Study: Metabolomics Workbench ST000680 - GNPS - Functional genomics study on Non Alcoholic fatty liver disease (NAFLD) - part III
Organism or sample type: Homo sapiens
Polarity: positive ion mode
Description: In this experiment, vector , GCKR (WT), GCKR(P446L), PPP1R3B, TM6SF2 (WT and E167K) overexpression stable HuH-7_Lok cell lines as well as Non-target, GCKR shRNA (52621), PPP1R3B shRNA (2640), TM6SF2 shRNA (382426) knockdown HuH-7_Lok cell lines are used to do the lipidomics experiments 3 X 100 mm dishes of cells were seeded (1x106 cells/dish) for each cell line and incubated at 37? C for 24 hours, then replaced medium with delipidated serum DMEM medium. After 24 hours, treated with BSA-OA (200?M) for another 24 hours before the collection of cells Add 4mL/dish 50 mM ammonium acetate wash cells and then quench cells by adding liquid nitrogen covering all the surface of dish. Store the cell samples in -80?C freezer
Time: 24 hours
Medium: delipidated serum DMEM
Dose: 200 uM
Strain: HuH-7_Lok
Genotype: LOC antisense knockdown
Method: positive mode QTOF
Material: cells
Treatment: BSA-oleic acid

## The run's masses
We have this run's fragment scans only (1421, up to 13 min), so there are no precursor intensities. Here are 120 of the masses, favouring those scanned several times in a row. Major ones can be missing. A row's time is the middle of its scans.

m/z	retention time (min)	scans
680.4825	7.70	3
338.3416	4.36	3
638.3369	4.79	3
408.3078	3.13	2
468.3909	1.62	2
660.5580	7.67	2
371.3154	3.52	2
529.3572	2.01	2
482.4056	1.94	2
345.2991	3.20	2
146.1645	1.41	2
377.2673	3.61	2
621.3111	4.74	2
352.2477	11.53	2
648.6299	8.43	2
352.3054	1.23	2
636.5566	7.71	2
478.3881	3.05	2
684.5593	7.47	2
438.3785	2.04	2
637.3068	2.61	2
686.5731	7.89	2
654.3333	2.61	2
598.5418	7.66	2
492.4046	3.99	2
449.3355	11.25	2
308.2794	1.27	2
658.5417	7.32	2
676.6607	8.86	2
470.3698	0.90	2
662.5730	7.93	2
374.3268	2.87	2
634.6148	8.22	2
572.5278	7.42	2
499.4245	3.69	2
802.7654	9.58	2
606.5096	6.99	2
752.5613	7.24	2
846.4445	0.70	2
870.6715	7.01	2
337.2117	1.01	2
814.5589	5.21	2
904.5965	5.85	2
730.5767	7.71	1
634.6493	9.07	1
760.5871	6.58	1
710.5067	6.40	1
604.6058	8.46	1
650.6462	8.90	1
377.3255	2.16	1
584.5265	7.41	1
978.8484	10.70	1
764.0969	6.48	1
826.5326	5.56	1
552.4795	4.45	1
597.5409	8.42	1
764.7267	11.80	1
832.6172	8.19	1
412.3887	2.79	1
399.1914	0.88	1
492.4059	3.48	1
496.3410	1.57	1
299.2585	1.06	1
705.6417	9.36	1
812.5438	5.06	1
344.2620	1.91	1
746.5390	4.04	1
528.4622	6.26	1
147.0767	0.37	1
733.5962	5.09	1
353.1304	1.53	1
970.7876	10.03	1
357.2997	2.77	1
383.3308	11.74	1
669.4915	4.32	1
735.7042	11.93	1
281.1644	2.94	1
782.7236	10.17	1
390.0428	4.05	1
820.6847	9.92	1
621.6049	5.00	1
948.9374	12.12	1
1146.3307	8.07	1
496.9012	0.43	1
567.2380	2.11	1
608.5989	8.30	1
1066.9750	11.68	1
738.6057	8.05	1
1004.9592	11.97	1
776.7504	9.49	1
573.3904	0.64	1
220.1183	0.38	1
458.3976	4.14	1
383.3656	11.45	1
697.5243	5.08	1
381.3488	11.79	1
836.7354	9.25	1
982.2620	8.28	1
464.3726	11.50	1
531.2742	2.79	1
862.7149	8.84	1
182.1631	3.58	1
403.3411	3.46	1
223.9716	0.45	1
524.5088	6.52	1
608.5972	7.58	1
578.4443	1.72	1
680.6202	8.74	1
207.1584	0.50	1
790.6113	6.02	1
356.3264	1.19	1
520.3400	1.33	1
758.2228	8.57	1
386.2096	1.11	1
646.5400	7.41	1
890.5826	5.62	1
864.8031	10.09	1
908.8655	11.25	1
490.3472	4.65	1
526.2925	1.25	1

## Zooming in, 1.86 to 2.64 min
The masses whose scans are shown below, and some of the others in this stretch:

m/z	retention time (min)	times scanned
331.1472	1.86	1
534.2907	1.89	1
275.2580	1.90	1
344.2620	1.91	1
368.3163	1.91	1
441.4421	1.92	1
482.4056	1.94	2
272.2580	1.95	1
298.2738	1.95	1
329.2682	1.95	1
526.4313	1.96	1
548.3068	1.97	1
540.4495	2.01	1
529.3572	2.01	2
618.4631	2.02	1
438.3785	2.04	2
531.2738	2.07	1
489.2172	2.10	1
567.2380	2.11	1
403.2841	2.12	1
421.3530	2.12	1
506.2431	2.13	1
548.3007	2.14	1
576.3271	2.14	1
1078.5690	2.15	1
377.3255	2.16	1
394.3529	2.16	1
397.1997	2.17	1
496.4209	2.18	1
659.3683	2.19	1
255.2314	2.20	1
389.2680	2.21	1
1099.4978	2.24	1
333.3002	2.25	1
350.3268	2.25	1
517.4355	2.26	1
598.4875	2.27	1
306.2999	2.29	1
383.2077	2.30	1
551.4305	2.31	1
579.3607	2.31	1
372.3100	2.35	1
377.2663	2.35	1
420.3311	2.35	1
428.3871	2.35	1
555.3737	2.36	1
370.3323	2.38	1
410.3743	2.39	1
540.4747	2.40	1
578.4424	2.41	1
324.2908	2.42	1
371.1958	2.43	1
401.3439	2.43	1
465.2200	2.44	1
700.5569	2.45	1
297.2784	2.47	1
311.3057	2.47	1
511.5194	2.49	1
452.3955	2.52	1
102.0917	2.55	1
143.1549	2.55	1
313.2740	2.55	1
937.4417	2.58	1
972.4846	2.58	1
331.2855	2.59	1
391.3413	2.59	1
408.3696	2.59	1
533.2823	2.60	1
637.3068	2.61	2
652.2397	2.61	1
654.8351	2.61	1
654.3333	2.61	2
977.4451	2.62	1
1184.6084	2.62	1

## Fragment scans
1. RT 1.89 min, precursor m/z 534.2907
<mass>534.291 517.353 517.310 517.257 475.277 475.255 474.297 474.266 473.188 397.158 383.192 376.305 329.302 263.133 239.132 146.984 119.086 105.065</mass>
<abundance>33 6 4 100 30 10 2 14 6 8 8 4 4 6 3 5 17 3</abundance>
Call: Losses from the precursor: C2H4O2 to 474.266. Small ions: 119.086 C9H11+.

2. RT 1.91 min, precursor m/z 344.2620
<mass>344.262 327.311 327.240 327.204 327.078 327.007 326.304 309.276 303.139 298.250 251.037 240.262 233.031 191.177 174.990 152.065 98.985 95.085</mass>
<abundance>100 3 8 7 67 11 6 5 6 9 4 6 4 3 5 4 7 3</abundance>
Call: Best ion formula, uncertain: C19H38NO2S+.

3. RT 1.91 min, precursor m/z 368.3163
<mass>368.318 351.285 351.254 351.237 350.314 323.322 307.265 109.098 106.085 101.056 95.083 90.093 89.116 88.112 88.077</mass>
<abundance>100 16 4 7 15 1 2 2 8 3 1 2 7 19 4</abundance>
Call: Best ion formula, uncertain: C22H42NO3+.

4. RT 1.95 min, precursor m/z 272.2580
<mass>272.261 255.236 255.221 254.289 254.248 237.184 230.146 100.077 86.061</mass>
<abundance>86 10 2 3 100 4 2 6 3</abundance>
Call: Losses from the precursor: H2O to 254.248. Ranked ion formulas (unconfirmed): C16H34NO2+, score 0.89. The first would be C16H33NO2 as [M+H]+.

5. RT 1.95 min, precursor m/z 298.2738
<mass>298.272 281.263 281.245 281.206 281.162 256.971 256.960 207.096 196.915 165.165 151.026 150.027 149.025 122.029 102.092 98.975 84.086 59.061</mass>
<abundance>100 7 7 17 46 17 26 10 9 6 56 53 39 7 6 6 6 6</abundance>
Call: Best ion formula, uncertain: C18H36NO2+.

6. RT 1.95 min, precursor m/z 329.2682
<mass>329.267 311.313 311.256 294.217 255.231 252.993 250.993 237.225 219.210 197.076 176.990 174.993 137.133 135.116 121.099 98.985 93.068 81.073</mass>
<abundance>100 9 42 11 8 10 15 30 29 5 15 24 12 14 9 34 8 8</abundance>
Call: Best ion formula, uncertain: C19H37O4+. A better scan would help confirm this.

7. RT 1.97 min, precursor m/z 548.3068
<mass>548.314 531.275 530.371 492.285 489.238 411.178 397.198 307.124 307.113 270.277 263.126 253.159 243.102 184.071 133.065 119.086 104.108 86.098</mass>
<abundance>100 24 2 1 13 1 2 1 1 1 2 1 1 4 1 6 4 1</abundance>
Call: Small ions: 119.086 C9H11+, 104.108 C5H14NO+. Commonly read as 104.108 (choline), though other structures fit.

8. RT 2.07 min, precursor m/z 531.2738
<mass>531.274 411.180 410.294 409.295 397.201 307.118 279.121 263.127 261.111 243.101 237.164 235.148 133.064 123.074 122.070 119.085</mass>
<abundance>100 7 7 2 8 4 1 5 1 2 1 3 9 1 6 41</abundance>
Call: Best ion formula, uncertain: C33H39O6+. This ion alone may not settle the call. (p = 0.84).
Peaks:
531.274 C33H39O6+ (precursor)
411.180 C24H27O6+
397.201 C24H29O5+
307.118 C16H19O6+
263.127 C15H19O4+
243.101 C15H15O3+
235.148 C18H19+
133.064 C9H9O+
119.085 C9H11+

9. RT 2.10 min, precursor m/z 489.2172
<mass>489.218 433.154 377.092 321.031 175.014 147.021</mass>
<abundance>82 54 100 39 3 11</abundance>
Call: Best ion formula, uncertain: C23H39O7P2+. This ion alone may not settle the call. (p = 0.78).
Peaks:
489.218 C23H39O7P2+ (precursor)
433.154 C19H31O7P2+ loss of C4H8
377.092 C15H23O7P2+
147.021 C5H8O3P+

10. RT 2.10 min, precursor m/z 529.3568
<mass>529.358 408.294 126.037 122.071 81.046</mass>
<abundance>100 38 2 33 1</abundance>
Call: Ion C30H49N4O2S+, likely [M]+ of C30H49N4O2S; structure open. (p = 0.88). Class: Diazines.
Candidates for C30H49N4O2S [M]+, with the chance of each:
CCCCCCCCC=CCCCCCCCC(=O)OCCc1sc[n+](Cc2cnc(C)nc2N)c1C (in silico) 14%
not listed 86%
Peaks:
529.358 C30H49N4O2S+ (precursor)
408.294 C24H42NO2S+
126.037 C6H8NS+
122.071 C6H8N3+

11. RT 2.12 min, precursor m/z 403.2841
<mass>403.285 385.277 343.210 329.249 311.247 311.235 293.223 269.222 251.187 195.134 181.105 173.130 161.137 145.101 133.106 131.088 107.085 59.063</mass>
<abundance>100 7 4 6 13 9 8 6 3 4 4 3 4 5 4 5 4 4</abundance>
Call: Best ion formula, uncertain: C25H39O4+.

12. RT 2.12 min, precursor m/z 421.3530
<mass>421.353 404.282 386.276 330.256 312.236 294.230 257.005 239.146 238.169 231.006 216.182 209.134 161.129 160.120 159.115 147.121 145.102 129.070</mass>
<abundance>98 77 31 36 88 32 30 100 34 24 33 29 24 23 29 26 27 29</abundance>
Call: Composition C23H49O6+; not identified further. This ion alone may not settle the call.

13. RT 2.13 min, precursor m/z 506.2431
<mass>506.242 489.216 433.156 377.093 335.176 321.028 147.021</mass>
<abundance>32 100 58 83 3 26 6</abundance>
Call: Ion C23H42NO7P2+, likely [M+NH4]+ of C23H38O7P2; structure open. (p = 0.81).
Candidates for C23H38O7P2 [M+NH4]+, with the chance of each:
CC(C)(C)c1cc(C(C)(C)C)c(OP2OCC3(CO2)COP(=O)(O)OC3)c(C(C)(C)C)c1 (in silico) 18%
not listed 82%
Peaks:
506.242 C23H42NO7P2+ (precursor)
489.216 C23H39O7P2+ loss of NH3
433.156 C19H31O7P2+ loss of C4H11N
377.093 C15H23O7P2+
321.028 C11H15O7P2+
147.021 C5H8O3P+

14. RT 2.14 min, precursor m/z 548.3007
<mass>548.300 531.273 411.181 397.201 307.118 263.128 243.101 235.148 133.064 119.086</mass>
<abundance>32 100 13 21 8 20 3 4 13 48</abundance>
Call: Ion C33H42NO6+, likely [M+NH4]+ of C33H38O6; structure open. (p = 0.90).
Peaks:
548.300 C33H42NO6+ (precursor)
531.273 C33H39O6+ loss of NH3
411.181 C24H27O6+
397.201 C24H29O5+
307.118 C16H19O6+
263.128 C15H19O4+
235.148 C18H19+
133.064 C9H9O+
119.086 C9H11+

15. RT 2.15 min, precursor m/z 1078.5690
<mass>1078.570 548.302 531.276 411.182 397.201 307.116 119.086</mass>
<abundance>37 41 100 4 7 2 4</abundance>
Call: Comes out with scan 14, and together they fit one molecule, C33H38O6, as [M+NH4]+ there and [2M+NH4]+ here. The ion is then C66H80NO12+.

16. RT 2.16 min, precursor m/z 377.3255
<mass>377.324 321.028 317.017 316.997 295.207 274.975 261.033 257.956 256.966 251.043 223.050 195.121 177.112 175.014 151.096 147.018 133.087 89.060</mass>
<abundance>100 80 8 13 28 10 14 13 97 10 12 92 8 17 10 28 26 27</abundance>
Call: Ion C21H45O5+, likely [M+H]+ of C21H44O5; structure open.

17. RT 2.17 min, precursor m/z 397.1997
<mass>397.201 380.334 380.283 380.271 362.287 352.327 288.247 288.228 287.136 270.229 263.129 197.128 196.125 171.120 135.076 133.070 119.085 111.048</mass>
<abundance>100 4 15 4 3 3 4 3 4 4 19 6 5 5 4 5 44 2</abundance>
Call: Best ion formula, uncertain: C22H30NaO5+. (p = 0.53).
Peaks:
397.201 C22H30NaO5+ (precursor)
263.129 C15H19O4+
196.125 C15H16+•
119.085 C9H11+

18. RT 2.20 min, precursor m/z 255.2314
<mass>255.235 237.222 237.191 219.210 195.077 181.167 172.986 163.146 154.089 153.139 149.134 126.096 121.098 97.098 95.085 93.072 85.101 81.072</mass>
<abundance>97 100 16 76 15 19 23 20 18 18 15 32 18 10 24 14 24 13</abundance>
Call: Losses from the precursor: 2 H2O to 219.210. Small ions: 85.101 C6H13+.

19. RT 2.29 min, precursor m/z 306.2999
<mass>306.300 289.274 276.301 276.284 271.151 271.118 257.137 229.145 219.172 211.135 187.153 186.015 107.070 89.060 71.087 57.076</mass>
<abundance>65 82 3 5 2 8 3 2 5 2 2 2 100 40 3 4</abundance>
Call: Losses from the precursor: NH3 to 289.274. Small ions: 107.070 C4H11O3+, 89.060 C4H9O2+. Commonly read as 89.060 (polyethylene glycol unit), though other structures fit.

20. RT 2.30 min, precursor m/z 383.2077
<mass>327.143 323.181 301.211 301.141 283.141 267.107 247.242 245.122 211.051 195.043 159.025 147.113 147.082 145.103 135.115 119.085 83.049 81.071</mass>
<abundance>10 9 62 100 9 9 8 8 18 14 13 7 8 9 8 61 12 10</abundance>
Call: Small ions: 119.085 C9H11+, 81.071 C6H9+.

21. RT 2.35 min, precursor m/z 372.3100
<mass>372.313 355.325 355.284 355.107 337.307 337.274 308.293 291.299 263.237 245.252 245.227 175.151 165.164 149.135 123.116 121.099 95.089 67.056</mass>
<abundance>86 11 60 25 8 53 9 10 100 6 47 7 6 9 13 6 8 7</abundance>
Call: Lipid MG 18:2 (C21H38O4, [M+NH4]+); chains and positions are not fixed. (p = 0.93).
Peaks:
372.313 C21H42NO4+ (precursor)
355.284 C21H39O4+ loss of NH3
337.274 C21H37O3+ loss of H2O + NH3
308.293 C20H38NO+ loss of CH2O2 + H2O
263.237 C18H31O+
245.227 C18H29+
165.164 C12H21+
123.116 C9H15+

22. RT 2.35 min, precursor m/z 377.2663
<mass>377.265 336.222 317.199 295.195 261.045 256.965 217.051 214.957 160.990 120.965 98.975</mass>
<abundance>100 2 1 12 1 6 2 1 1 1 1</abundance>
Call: Comes out with scan 21, and the two masses fit one molecule, C21H38O4, as [M+NH4]+ there and [M+Na]+ here. So this ion is probably C21H38NaO4+.

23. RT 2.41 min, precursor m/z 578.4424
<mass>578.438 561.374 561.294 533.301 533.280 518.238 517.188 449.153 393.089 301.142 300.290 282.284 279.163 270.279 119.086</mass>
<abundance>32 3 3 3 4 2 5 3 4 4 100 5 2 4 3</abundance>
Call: Ranked ion formulas (unconfirmed): C34H60NO6+, score 0.36.

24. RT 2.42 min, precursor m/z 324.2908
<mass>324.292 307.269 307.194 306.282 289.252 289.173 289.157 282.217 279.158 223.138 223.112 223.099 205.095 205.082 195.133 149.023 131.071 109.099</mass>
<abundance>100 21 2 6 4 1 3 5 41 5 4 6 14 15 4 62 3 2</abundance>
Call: Best ion formula, uncertain: C20H38NO2+. The call may need more than this one scan.

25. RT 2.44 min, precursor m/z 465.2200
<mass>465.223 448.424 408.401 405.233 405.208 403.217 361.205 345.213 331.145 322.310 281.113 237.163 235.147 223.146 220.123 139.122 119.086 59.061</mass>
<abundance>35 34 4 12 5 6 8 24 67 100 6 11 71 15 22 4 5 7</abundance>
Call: Small ions: 119.086 C9H11+, 59.061 C2H7N2+.

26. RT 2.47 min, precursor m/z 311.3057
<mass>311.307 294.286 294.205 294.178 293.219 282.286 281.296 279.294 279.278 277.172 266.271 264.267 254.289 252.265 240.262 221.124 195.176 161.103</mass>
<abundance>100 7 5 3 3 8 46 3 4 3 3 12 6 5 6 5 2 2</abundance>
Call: Composition C19H39N2O+; not identified further. A better scan would help confirm this. (p = 0.92).
Peaks:
311.307 C19H39N2O+ (precursor)
281.296 C18H37N2+ loss of CH2O
279.278 C18H35N2+ loss of CH4O
264.267 C18H34N+ loss of CH5NO

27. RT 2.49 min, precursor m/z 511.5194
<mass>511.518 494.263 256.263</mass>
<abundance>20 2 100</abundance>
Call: Best ion formula, uncertain: C32H67N2O2+. (p = 0.65).
Peaks:
511.518 C32H67N2O2+ (precursor)
256.263 C16H34NO+

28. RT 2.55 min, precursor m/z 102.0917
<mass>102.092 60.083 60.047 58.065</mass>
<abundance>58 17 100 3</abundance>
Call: Best ion formula, uncertain: C5H12NO+.

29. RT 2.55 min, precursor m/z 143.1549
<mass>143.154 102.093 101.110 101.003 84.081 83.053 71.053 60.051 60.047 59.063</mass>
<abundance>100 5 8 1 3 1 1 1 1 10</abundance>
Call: Best ion formula, uncertain: C8H19N2+. The call may need more than this one scan.

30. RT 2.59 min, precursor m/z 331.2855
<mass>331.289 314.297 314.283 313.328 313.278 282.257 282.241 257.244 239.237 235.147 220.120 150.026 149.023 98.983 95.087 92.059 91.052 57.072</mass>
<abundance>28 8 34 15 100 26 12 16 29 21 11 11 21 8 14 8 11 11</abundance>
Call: Composition C19H39O4+; not identified further.

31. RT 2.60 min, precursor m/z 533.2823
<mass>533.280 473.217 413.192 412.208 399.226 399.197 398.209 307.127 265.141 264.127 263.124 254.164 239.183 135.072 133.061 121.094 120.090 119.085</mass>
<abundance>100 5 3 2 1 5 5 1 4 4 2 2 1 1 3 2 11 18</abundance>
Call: Small ions: 119.085 C9H11+.

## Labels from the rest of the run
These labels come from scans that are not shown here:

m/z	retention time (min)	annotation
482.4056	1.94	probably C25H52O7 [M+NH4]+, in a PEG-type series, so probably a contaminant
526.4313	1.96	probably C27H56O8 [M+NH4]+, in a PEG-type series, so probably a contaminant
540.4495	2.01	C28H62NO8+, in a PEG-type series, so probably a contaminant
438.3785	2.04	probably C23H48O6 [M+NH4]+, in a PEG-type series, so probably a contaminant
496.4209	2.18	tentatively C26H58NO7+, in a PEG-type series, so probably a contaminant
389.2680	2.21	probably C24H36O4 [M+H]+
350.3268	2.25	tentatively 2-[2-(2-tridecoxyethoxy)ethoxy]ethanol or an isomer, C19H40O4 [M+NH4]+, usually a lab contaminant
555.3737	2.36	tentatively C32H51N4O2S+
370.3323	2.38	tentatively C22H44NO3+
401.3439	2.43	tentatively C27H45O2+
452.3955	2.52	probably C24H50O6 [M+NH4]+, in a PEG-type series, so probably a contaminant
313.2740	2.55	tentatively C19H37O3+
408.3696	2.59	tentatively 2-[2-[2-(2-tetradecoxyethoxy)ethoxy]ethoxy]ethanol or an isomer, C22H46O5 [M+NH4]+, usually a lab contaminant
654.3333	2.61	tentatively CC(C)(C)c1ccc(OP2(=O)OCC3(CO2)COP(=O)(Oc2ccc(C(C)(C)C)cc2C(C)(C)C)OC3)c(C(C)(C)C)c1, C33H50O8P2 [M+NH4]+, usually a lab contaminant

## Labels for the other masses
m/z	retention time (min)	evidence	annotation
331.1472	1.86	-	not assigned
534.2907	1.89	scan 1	not assigned
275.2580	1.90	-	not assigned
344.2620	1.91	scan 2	tentatively C19H38NO2S+
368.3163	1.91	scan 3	tentatively C22H42NO3+
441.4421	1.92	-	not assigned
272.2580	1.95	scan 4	not assigned
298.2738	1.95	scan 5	tentatively C18H36NO2+
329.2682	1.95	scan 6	tentatively C19H37O4+
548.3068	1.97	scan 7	not assigned
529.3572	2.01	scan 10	probably C30H49N4O2S [M]+
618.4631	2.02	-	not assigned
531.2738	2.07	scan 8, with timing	probably [M+H]+ of the molecule that gives 548.3007 (C33H38O6)
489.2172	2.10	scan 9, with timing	probably [M+H]+ of the molecule that gives 506.2431 (C23H38O7P2)
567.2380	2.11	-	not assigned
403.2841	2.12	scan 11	tentatively C25H39O4+
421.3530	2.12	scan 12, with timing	probably [M+H]+ of the molecule that gives 438.3785 (C23H48O6), in a PEG-type series, so probably a contaminant
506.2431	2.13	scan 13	probably C23H38O7P2 [M+NH4]+
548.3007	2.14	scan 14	probably C33H38O6 [M+NH4]+
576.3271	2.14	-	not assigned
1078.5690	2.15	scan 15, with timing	probably [2M+NH4]+ of the molecule that gives 548.3007 (C33H38O6)
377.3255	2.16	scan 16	probably C21H44O5 [M+H]+
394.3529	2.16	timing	probably [M+NH4]+ of the molecule that gives 377.3255 (C21H44O5)
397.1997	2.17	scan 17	tentatively C22H30NaO5+
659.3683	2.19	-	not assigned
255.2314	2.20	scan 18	not assigned
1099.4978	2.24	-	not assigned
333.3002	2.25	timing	probably [M+H]+ of the molecule that gives 350.3268 (tentatively 2-[2-(2-tridecoxyethoxy)ethoxy]ethanol or an isomer), usually a lab contaminant
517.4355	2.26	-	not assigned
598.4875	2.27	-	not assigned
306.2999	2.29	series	probably an ethoxylated polymer, one of a series with steps of C2H4O
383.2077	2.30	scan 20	not assigned
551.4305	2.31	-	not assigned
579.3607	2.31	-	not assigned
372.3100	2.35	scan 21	MG 18:2, C21H38O4 [M+NH4]+
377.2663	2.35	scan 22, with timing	probably [M+Na]+ of the molecule that gives 372.3100 (MG 18:2)
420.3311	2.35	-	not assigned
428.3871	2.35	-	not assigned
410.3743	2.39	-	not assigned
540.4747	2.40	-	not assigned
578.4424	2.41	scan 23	not assigned
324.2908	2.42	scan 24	tentatively C20H38NO2+
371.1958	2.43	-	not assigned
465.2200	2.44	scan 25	not assigned
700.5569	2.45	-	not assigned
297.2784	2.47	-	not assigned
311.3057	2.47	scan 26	probably C19H39N2O+
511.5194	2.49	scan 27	tentatively C32H67N2O2+
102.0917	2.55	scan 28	tentatively C5H12NO+
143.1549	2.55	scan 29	tentatively C8H19N2+
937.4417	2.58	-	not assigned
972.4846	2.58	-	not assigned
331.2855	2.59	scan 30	probably C19H39O4+
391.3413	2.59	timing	probably [M+H]+ of the molecule that gives 408.3696 (C22H46O5), usually a lab contaminant
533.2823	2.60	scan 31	not assigned
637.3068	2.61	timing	probably [M+H]+ of the molecule that gives 654.3333 (C33H50O8P2), usually a lab contaminant
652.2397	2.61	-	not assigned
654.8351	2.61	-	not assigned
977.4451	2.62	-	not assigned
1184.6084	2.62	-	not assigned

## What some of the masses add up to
- At 2.04 min, 2 masses probably come from one molecule, C23H48O6, in a PEG-type series, so probably a contaminant: 438.3785 [M+NH4]+ and 421.3530 [M+H]+.
- At 2.13 min, 2 masses probably come from one molecule, C23H38O7P2: 506.2431 [M+NH4]+ and 489.2172 [M+H]+.
- At 2.14 min, 3 masses probably come from one molecule, C33H38O6: 548.3007 [M+NH4]+, 531.2738 [M+H]+ and 1078.5690 [2M+NH4]+.
- At 2.16 min, 2 masses probably come from one molecule, C21H44O5: 377.3255 [M+H]+ and 394.3529 [M+NH4]+.
- At 2.25 min, 2 masses probably come from one molecule, tentatively 2-[2-(2-tridecoxyethoxy)ethoxy]ethanol or an isomer (C19H40O4), usually a lab contaminant: 350.3268 [M+NH4]+ and 333.3002 [M+H]+.
- At 2.35 min, 2 masses probably come from one molecule, MG 18:2 (C21H38O4): 372.3100 [M+NH4]+ and 377.2663 [M+Na]+.
- At 2.59 min, 2 masses probably come from one molecule, tentatively 2-[2-[2-(2-tetradecoxyethoxy)ethoxy]ethoxy]ethanol or an isomer (C22H46O5), usually a lab contaminant: 408.3696 [M+NH4]+ and 391.3413 [M+H]+.
- At 2.61 min, 2 masses probably come from one molecule, tentatively CC(C)(C)c1ccc(OP2(=O)OCC3(CO2)COP(=O)(Oc2ccc(C(C)(C)C)cc2C(C)(C)C)OC3)c(C(C)(C)C)c1 (C33H50O8P2), usually a lab contaminant: 654.3333 [M+NH4]+ and 637.3068 [M+H]+.